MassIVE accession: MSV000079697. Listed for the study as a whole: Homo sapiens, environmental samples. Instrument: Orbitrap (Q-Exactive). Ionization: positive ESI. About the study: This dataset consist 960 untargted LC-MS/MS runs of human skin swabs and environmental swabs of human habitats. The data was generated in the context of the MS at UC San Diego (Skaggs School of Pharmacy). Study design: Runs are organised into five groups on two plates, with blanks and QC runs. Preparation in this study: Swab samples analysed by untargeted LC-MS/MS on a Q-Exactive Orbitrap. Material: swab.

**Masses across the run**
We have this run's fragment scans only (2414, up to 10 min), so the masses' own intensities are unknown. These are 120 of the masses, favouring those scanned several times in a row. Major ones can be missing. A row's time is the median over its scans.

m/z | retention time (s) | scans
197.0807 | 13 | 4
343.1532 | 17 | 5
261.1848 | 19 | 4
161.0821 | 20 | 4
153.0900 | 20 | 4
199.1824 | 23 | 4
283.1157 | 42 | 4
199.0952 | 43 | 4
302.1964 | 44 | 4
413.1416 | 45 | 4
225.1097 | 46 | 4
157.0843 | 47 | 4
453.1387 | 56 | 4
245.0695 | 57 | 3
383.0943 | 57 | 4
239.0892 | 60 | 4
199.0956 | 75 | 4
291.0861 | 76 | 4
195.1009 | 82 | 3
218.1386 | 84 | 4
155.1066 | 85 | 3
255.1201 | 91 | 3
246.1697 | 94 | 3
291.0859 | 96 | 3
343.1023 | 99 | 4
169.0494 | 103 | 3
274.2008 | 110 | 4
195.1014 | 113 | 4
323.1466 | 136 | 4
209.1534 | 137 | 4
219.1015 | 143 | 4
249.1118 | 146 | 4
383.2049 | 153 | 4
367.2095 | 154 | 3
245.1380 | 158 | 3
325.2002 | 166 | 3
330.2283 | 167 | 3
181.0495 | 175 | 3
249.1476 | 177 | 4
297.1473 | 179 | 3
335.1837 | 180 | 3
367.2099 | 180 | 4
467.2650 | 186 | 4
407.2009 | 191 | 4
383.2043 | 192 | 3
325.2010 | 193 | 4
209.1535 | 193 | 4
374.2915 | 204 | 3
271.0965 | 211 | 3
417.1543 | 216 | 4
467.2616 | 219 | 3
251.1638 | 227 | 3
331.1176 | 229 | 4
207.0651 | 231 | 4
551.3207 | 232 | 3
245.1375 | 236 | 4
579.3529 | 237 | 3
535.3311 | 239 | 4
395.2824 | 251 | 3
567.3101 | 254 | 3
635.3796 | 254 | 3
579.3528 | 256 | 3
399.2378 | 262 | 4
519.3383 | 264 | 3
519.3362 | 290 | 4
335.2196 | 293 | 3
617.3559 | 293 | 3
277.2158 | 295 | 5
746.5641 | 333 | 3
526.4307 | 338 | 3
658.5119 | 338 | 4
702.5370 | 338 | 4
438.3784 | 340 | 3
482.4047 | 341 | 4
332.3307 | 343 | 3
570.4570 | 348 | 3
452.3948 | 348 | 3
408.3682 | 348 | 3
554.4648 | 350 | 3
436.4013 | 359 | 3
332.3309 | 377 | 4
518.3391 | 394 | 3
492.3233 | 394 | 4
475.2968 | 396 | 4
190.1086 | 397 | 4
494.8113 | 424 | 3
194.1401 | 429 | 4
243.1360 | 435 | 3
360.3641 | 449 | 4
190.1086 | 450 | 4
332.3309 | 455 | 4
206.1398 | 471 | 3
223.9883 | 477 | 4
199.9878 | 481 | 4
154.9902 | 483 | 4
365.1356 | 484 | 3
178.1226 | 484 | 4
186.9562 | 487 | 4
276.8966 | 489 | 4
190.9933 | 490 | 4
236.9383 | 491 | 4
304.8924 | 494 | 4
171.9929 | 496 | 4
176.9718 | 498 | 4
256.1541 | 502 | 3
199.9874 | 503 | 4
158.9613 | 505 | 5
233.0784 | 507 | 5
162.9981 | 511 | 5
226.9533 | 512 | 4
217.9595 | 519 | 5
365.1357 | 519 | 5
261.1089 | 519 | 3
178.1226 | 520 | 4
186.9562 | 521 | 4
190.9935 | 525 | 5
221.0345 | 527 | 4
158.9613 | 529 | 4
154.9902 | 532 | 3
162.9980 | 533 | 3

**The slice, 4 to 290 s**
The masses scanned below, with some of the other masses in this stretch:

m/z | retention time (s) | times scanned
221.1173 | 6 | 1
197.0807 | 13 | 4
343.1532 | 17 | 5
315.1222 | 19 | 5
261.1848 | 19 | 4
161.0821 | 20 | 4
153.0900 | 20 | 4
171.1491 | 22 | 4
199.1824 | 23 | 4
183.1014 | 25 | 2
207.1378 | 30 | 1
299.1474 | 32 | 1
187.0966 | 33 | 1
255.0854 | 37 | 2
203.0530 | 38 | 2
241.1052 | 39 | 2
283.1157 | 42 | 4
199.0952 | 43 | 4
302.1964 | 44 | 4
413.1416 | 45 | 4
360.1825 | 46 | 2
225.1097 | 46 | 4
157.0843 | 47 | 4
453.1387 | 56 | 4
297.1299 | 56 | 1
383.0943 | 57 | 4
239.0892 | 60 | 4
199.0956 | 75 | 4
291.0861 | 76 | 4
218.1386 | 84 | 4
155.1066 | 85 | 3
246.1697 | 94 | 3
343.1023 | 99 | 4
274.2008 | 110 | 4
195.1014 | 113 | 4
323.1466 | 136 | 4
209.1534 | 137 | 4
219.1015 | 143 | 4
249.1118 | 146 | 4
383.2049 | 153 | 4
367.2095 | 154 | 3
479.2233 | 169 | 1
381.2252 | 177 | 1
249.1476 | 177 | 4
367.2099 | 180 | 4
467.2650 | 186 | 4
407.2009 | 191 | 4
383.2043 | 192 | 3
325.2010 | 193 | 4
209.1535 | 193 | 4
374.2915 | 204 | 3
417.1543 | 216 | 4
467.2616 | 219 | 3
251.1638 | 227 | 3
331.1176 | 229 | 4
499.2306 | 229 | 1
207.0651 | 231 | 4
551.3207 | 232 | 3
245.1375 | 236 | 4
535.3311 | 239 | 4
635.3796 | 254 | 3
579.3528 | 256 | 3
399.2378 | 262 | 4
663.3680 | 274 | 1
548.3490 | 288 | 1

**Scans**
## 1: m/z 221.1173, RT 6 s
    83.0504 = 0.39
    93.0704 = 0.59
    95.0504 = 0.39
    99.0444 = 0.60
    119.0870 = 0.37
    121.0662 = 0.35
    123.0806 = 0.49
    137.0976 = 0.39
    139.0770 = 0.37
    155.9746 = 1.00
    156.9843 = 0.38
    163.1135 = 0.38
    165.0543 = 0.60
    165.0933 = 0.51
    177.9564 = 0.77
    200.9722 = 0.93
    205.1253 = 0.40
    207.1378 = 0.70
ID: Ion formula probably C13H17O3+.

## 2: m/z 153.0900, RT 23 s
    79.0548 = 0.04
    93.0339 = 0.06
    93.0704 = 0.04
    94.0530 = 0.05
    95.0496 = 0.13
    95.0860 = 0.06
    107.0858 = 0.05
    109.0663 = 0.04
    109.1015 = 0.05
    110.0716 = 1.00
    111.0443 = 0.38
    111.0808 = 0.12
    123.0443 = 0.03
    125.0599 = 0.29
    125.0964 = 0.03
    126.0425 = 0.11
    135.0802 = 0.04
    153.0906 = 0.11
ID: C9H13O2+; most likely C9H12O2 as [M+H]+. No structure assigned.

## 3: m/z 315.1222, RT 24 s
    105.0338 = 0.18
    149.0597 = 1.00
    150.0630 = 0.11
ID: Likely Diethylene glycol dibenzoate, O=C(OCCOCCOC(=O)c1ccccc1)c1ccccc1 or a close isomer (C18H18O5, [M+H]+). Estimated probability 0.89.
Annotated peaks: 105.0338 = C7H5O+ | 149.0597 = C9H9O2+
Structure candidates for C18H18O5 [M+H]+, most likely first: Diethylene glycol dibenzoate, O=C(OCCOCCOC(=O)c1ccccc1)c1ccccc1 0.42 | other 0.58

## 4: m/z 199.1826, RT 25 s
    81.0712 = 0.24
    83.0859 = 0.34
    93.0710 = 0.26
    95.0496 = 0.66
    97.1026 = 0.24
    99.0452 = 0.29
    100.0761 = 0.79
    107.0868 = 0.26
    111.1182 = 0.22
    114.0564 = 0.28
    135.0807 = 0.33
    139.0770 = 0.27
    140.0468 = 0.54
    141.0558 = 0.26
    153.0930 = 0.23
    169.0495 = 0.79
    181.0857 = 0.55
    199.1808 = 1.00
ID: Small ions: 100.0761 C5H10NO+, 83.0859 C6H11+.

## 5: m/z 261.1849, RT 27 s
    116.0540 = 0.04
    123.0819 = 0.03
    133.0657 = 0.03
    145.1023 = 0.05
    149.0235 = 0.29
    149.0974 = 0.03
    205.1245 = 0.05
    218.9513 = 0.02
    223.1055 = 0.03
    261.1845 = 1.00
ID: Ion formula probably C17H25O2+. This scan alone may not settle the call.

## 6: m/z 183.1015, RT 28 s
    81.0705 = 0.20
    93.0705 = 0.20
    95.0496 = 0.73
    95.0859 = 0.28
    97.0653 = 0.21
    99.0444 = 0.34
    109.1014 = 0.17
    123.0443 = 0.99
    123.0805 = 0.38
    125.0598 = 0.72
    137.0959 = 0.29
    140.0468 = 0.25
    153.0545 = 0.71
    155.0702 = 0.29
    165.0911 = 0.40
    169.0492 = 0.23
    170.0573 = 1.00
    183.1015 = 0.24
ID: C10H15O3+; most likely C10H14O3 as [M+H]+. No structure assigned. Estimated probability 0.85.
Annotated peaks: 81.0705 = C6H9+ | 93.0705 = C7H9+ | 95.0496 = C6H7O+ | 95.0859 = C7H11+ | 97.0653 = C6H9O+ | 99.0444 = C5H7O2+ | 109.1014 = C8H13+ | 123.0443 = C7H7O2+ | 125.0598 = C7H9O2+ | 137.0959 = C9H13O+ | 140.0468 = C7H8O3+• | 153.0545 = C8H9O3+ | 155.0702 = C8H11O3+ | 165.0911 = C10H13O2+ | 183.1015 = precursor

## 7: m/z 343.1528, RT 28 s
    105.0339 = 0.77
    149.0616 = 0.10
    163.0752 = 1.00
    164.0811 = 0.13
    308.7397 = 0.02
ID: Tentatively Di(propylene glycol) dibenzoate, CC(COCC(C)OC(=O)c1ccccc1)OC(=O)c1ccccc1 (C20H22O5, [M+H]+). Estimated probability 0.61.
Annotated peaks: 105.0339 = C7H5O+ | 163.0752 = C10H11O2+
Structure candidates for C20H22O5 [M+H]+, most likely first: Di(propylene glycol) dibenzoate, CC(COCC(C)OC(=O)c1ccccc1)OC(=O)c1ccccc1 0.61 | 2-(2-benzoyloxypropoxy)propyl benzoate, CC(COC(=O)c1ccccc1)OCC(C)OC(=O)c1ccccc1 0.11 | 3-(3-benzoyloxypropoxy)propyl benzoate, O=C(OCCCOCCCOC(=O)c1ccccc1)c1ccccc1 0.10 | 2-(1-benzoyloxypropan-2-yloxy)propyl benzoate, CC(COC(=O)c1ccccc1)OC(C)COC(=O)c1ccccc1 0.09 | other 0.09

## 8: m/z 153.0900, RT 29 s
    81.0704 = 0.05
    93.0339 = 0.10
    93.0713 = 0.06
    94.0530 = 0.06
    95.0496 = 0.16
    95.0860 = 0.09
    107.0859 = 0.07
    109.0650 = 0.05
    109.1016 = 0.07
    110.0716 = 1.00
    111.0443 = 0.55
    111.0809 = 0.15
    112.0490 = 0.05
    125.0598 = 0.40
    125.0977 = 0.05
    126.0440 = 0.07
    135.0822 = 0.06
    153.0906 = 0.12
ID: Ion formula probably C9H13O2+. This scan alone may not settle the call. Estimated probability 0.70.
Annotated peaks: 81.0704 = C6H9+ | 93.0339 = C6H5O+ | 95.0496 = C6H7O+ | 95.0860 = C7H11+ | 107.0859 = C8H11+ | 109.0650 = C7H9O+ | 109.1016 = C8H13+ | 111.0443 = C6H7O2+ | 111.0809 = C7H11O+ | 125.0598 = C7H9O2+
Structure candidates for C9H12O2 [M+H]+, most likely first: 3,5-Dimethoxytoluene, COc1cc(C)cc(OC)c1 0.11 | Trimethylhydroquinone, Cc1cc(O)c(C)c(C)c1O 0.04 | 4-methyl-2-propylcyclopent-4-ene-1,3-dione, CCCC1C(=O)C=C(C)C1=O 0.04 | 1-(5-methoxycyclohexa-1,4-dien-1-yl)ethanone, COC1=CCC=C(C(C)=O)C1 0.03 | other 0.78

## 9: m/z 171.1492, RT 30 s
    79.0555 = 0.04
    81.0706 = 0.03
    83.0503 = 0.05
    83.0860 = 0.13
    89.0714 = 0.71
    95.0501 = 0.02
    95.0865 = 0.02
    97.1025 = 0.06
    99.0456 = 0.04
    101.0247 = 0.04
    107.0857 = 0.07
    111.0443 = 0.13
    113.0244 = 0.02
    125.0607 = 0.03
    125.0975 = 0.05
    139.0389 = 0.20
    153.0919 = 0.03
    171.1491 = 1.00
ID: C9H19N2O+; most likely C9H18N2O as [M+H]+. No structure assigned. Estimated probability 0.90.
Annotated peaks: 83.0860 = C6H11+ | 89.0714 = C3H9N2O+ | 107.0857 = C8H11+ | 171.1491 = precursor
Structure candidates for C9H18N2O [M+H]+, most likely first: 3-Cyclohexyl-1,1-dimethylurea, CN(C)C(=O)NC1CCCCC1 0.25 | 1-Cyclohexyl-3-ethylurea, CCNC(=O)NC1CCCCC1 0.05 | other 0.70

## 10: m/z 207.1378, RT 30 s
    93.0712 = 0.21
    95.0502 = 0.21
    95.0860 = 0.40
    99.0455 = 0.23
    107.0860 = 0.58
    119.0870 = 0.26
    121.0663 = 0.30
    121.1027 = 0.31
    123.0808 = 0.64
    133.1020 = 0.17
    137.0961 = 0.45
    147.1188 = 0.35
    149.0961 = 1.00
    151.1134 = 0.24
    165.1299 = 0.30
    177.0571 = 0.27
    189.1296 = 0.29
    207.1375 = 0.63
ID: The ion is C13H19O2+. This scan alone may not settle the call.

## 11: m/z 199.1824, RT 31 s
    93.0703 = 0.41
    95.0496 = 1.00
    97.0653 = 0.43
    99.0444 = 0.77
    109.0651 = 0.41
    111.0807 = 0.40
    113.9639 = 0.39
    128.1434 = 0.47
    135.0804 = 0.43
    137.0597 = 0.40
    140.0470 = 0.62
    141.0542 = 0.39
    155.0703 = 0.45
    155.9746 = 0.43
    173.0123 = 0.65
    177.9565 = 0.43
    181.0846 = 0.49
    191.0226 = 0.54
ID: Small ions: 128.1434 C8H18N+, 111.0807 C7H11O+, 97.0653 C6H9O+.

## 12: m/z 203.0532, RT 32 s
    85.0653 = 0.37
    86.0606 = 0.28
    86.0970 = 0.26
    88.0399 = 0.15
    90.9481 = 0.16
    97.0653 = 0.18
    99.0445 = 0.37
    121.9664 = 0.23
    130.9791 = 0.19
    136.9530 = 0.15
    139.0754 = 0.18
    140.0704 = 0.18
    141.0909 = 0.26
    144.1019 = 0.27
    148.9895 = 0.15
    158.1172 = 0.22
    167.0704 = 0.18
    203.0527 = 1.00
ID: Ion formula probably C7H8N4NaO2+. Another ion of the same compound would help confirm this. Much of the strong signal is not assigned to this ion.

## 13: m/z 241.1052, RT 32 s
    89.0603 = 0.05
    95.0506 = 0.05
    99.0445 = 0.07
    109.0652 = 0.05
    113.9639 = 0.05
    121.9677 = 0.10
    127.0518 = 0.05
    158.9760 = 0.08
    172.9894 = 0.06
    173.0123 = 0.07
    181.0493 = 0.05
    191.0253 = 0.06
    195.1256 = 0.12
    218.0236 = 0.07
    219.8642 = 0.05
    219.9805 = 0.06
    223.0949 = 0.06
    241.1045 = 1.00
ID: Precursor loses H2O to 223.0949. Small ions: 99.0445 C5H7O2+, 89.0603 C4H9O2+. Often a marker: 89.0603 (polyethylene glycol unit); isomers are possible.

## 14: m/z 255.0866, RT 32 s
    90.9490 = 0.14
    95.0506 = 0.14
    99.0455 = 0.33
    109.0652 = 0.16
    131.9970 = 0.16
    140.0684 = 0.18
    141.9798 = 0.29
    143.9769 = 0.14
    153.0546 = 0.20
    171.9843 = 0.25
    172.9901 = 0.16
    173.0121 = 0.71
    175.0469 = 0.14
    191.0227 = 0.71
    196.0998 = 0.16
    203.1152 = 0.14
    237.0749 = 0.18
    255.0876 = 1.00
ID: Ion formula probably C12H15O6+. This scan alone may not settle the call. Much of the strong signal is not assigned to this ion.

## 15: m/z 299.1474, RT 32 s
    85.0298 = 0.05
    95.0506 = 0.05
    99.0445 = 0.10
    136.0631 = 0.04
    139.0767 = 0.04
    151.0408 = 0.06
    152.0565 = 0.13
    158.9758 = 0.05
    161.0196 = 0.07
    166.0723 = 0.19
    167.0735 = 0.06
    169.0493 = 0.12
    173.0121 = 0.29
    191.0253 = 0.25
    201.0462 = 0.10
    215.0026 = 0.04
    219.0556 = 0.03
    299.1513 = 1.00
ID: Small ions: 99.0445 C5H7O2+.

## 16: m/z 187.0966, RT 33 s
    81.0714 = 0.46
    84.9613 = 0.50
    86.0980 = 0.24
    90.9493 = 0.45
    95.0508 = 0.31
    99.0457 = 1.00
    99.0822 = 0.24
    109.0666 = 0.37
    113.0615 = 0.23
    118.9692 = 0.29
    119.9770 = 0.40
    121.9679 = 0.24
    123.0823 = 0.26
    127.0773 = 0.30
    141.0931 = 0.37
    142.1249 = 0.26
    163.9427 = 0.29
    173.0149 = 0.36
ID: Unassigned.

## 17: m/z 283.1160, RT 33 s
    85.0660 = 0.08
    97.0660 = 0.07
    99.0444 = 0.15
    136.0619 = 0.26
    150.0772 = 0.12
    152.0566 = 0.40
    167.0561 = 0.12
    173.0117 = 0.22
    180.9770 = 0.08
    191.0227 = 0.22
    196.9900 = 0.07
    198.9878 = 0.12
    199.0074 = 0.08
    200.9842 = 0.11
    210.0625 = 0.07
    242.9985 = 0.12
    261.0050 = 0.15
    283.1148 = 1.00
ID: Small ions: 136.0619 C5H6N5+, 99.0444 C5H7O2+. Often a marker: 136.0619 (protonated adenine); isomers are possible.

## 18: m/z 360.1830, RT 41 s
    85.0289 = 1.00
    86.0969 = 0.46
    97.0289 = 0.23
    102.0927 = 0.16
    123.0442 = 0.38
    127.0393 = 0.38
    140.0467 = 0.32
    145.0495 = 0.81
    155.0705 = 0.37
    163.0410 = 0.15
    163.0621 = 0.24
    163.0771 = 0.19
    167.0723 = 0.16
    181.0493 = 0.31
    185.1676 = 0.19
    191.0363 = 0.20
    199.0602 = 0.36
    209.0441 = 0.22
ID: Candidate ion formulas, none certain: C17H30NO5S+, score 0.58. If right, neutral C17H29NO5S, [M+H]+. Under C17H30NO5S+: peaks explained: 199.0602 C9H11O5+, 181.0493 C9H9O4+, 155.0705 C8H11O3+, 145.0495 C6H9O4+, 127.0393 C6H7O3+, 123.0442 C7H7O2+, 97.0289 C5H5O2+, 86.0969 C5H12N+, 85.0289 C4H5O2+.

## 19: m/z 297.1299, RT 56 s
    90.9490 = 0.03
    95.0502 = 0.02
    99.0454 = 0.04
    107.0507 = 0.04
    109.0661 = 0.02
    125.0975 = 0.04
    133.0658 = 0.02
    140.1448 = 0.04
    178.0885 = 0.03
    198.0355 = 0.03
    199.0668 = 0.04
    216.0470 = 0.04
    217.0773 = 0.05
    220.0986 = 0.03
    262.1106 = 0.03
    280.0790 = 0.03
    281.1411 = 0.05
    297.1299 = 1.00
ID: No annotation.

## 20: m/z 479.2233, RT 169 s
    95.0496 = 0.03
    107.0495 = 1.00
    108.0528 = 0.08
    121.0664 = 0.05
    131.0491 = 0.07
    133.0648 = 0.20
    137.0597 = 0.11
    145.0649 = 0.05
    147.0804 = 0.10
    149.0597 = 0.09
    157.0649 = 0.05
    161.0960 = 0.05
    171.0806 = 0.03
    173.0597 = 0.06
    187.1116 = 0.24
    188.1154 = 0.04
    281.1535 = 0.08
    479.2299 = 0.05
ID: Candidate ion formulas, none certain: C20H35N2O11+, score 0.58. Under C20H35N2O11+: peaks explained: 281.1535 C19H21O2+, 187.1116 C13H15O+, 173.0597 C11H9O2+, 161.0960 C11H13O+, 157.0649 C11H9O+, 149.0597 C9H9O2+, 147.0804 C10H11O+, 145.0649 C10H9O+, 137.0597 C8H9O2+, 133.0648 C9H9O+, 131.0491 C9H7O+, 107.0495 C7H7O+.

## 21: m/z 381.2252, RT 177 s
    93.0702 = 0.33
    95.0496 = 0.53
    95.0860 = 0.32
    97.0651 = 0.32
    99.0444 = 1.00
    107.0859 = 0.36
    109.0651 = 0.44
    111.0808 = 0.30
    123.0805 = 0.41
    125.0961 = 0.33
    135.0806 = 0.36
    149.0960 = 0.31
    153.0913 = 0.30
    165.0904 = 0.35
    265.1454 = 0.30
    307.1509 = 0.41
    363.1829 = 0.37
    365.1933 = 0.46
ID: Small ions: 111.0808 C7H11O+, 109.0651 C7H9O+, 107.0859 C8H11+, 99.0444 C5H7O2+, 97.0651 C6H9O+, 95.0860 C7H11+, 95.0496 C6H7O+, 93.0702 C7H9+.

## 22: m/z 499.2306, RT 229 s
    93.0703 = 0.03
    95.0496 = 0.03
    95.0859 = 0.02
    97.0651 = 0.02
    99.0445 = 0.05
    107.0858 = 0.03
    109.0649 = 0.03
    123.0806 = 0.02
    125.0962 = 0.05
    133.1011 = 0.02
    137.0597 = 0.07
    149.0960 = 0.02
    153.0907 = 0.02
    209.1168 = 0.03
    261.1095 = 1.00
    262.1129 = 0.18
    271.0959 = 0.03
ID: Ion formula probably C26H36NaO8+. This scan alone may not settle the call. Estimated probability 0.84.
Annotated peaks: 99.0445 = C5H7O2+ | 137.0597 = C8H9O2+ | 261.1095 = C13H18NaO4+

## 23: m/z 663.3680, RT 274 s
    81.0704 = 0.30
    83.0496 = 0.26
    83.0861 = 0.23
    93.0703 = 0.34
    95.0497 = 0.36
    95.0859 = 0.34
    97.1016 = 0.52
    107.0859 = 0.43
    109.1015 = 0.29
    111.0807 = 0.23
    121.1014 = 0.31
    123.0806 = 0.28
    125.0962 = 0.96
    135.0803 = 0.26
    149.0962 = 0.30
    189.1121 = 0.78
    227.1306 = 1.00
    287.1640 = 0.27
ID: Small ions: 111.0807 C7H11O+, 109.1015 C8H13+, 107.0859 C8H11+, 97.1016 C7H13+, 95.0859 C7H11+, 95.0497 C6H7O+, 93.0703 C7H9+, 83.0861 C6H11+, 83.0496 C5H7O+, 81.0704 C6H9+.

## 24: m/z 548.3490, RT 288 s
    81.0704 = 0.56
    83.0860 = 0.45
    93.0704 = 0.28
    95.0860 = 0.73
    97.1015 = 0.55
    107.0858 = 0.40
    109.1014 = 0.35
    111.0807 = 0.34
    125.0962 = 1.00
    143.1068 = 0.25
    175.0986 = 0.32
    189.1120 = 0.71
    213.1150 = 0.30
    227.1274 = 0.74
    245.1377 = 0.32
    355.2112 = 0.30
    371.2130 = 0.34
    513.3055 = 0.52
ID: Ion formula probably C28H51O10+. What was isolated is the M+1 isotope of that ion. Estimated probability 0.59.

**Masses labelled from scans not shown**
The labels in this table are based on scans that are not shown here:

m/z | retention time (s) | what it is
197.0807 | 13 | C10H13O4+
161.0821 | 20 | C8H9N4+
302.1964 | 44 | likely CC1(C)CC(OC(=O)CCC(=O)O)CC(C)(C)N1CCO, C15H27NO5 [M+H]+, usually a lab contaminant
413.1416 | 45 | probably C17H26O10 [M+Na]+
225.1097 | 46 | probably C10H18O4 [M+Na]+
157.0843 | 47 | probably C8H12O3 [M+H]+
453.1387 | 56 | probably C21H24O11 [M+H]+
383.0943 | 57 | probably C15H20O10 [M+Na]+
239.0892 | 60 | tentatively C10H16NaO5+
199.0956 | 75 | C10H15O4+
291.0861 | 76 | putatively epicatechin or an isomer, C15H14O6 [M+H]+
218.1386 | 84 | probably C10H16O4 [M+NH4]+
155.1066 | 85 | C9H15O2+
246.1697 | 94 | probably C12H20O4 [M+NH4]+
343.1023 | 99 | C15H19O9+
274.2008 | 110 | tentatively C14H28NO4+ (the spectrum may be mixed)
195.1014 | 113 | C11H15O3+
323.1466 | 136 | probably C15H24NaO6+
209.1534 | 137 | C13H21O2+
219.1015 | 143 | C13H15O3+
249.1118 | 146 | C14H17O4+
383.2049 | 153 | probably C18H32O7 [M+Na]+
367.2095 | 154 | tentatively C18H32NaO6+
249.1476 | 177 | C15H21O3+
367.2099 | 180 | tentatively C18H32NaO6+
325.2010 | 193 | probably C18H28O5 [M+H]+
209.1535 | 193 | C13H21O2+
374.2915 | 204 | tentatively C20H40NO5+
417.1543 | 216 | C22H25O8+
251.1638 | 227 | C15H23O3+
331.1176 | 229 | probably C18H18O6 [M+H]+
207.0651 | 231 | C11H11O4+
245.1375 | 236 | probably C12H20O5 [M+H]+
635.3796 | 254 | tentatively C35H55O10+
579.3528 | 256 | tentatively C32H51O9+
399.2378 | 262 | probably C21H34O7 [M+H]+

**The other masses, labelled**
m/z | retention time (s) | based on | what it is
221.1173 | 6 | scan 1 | tentatively C13H17O3+
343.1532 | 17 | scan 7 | tentatively Di(propylene glycol) dibenzoate, C20H22O5 [M+H]+, usually a lab contaminant
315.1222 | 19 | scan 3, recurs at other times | likely Diethylene glycol dibenzoate or an isomer, C18H18O5 [M+H]+, usually a lab contaminant (perhaps background, or a peak's tail)
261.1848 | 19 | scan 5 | tentatively C17H25O2+
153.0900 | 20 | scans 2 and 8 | probably C9H12O2 [M+H]+
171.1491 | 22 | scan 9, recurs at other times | probably C9H18N2O [M+H]+ (perhaps background, or a peak's tail)
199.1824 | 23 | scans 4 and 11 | unknown
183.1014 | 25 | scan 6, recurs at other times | probably C10H14O3 [M+H]+ (perhaps background, or a peak's tail)
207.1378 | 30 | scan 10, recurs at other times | probably C13H19O2+ (perhaps background, or a peak's tail)
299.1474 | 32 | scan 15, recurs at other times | unknown (perhaps background, or a peak's tail)
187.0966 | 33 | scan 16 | unknown
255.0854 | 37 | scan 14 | tentatively C12H15O6+ (the spectrum may be mixed)
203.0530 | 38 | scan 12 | tentatively C7H8N4NaO2+ (the spectrum may be mixed)
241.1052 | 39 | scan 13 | unknown
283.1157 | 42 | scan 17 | unknown
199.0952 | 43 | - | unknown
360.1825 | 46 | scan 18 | unknown
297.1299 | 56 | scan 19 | unknown
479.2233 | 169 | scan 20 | unknown
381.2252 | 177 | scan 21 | unknown
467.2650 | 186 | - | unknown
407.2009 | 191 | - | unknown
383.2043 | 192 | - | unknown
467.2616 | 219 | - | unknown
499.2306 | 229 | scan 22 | tentatively C26H36NaO8+
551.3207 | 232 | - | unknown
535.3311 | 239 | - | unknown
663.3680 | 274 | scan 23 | unknown
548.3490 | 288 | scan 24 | perhaps an isotope peak of C28H51O10+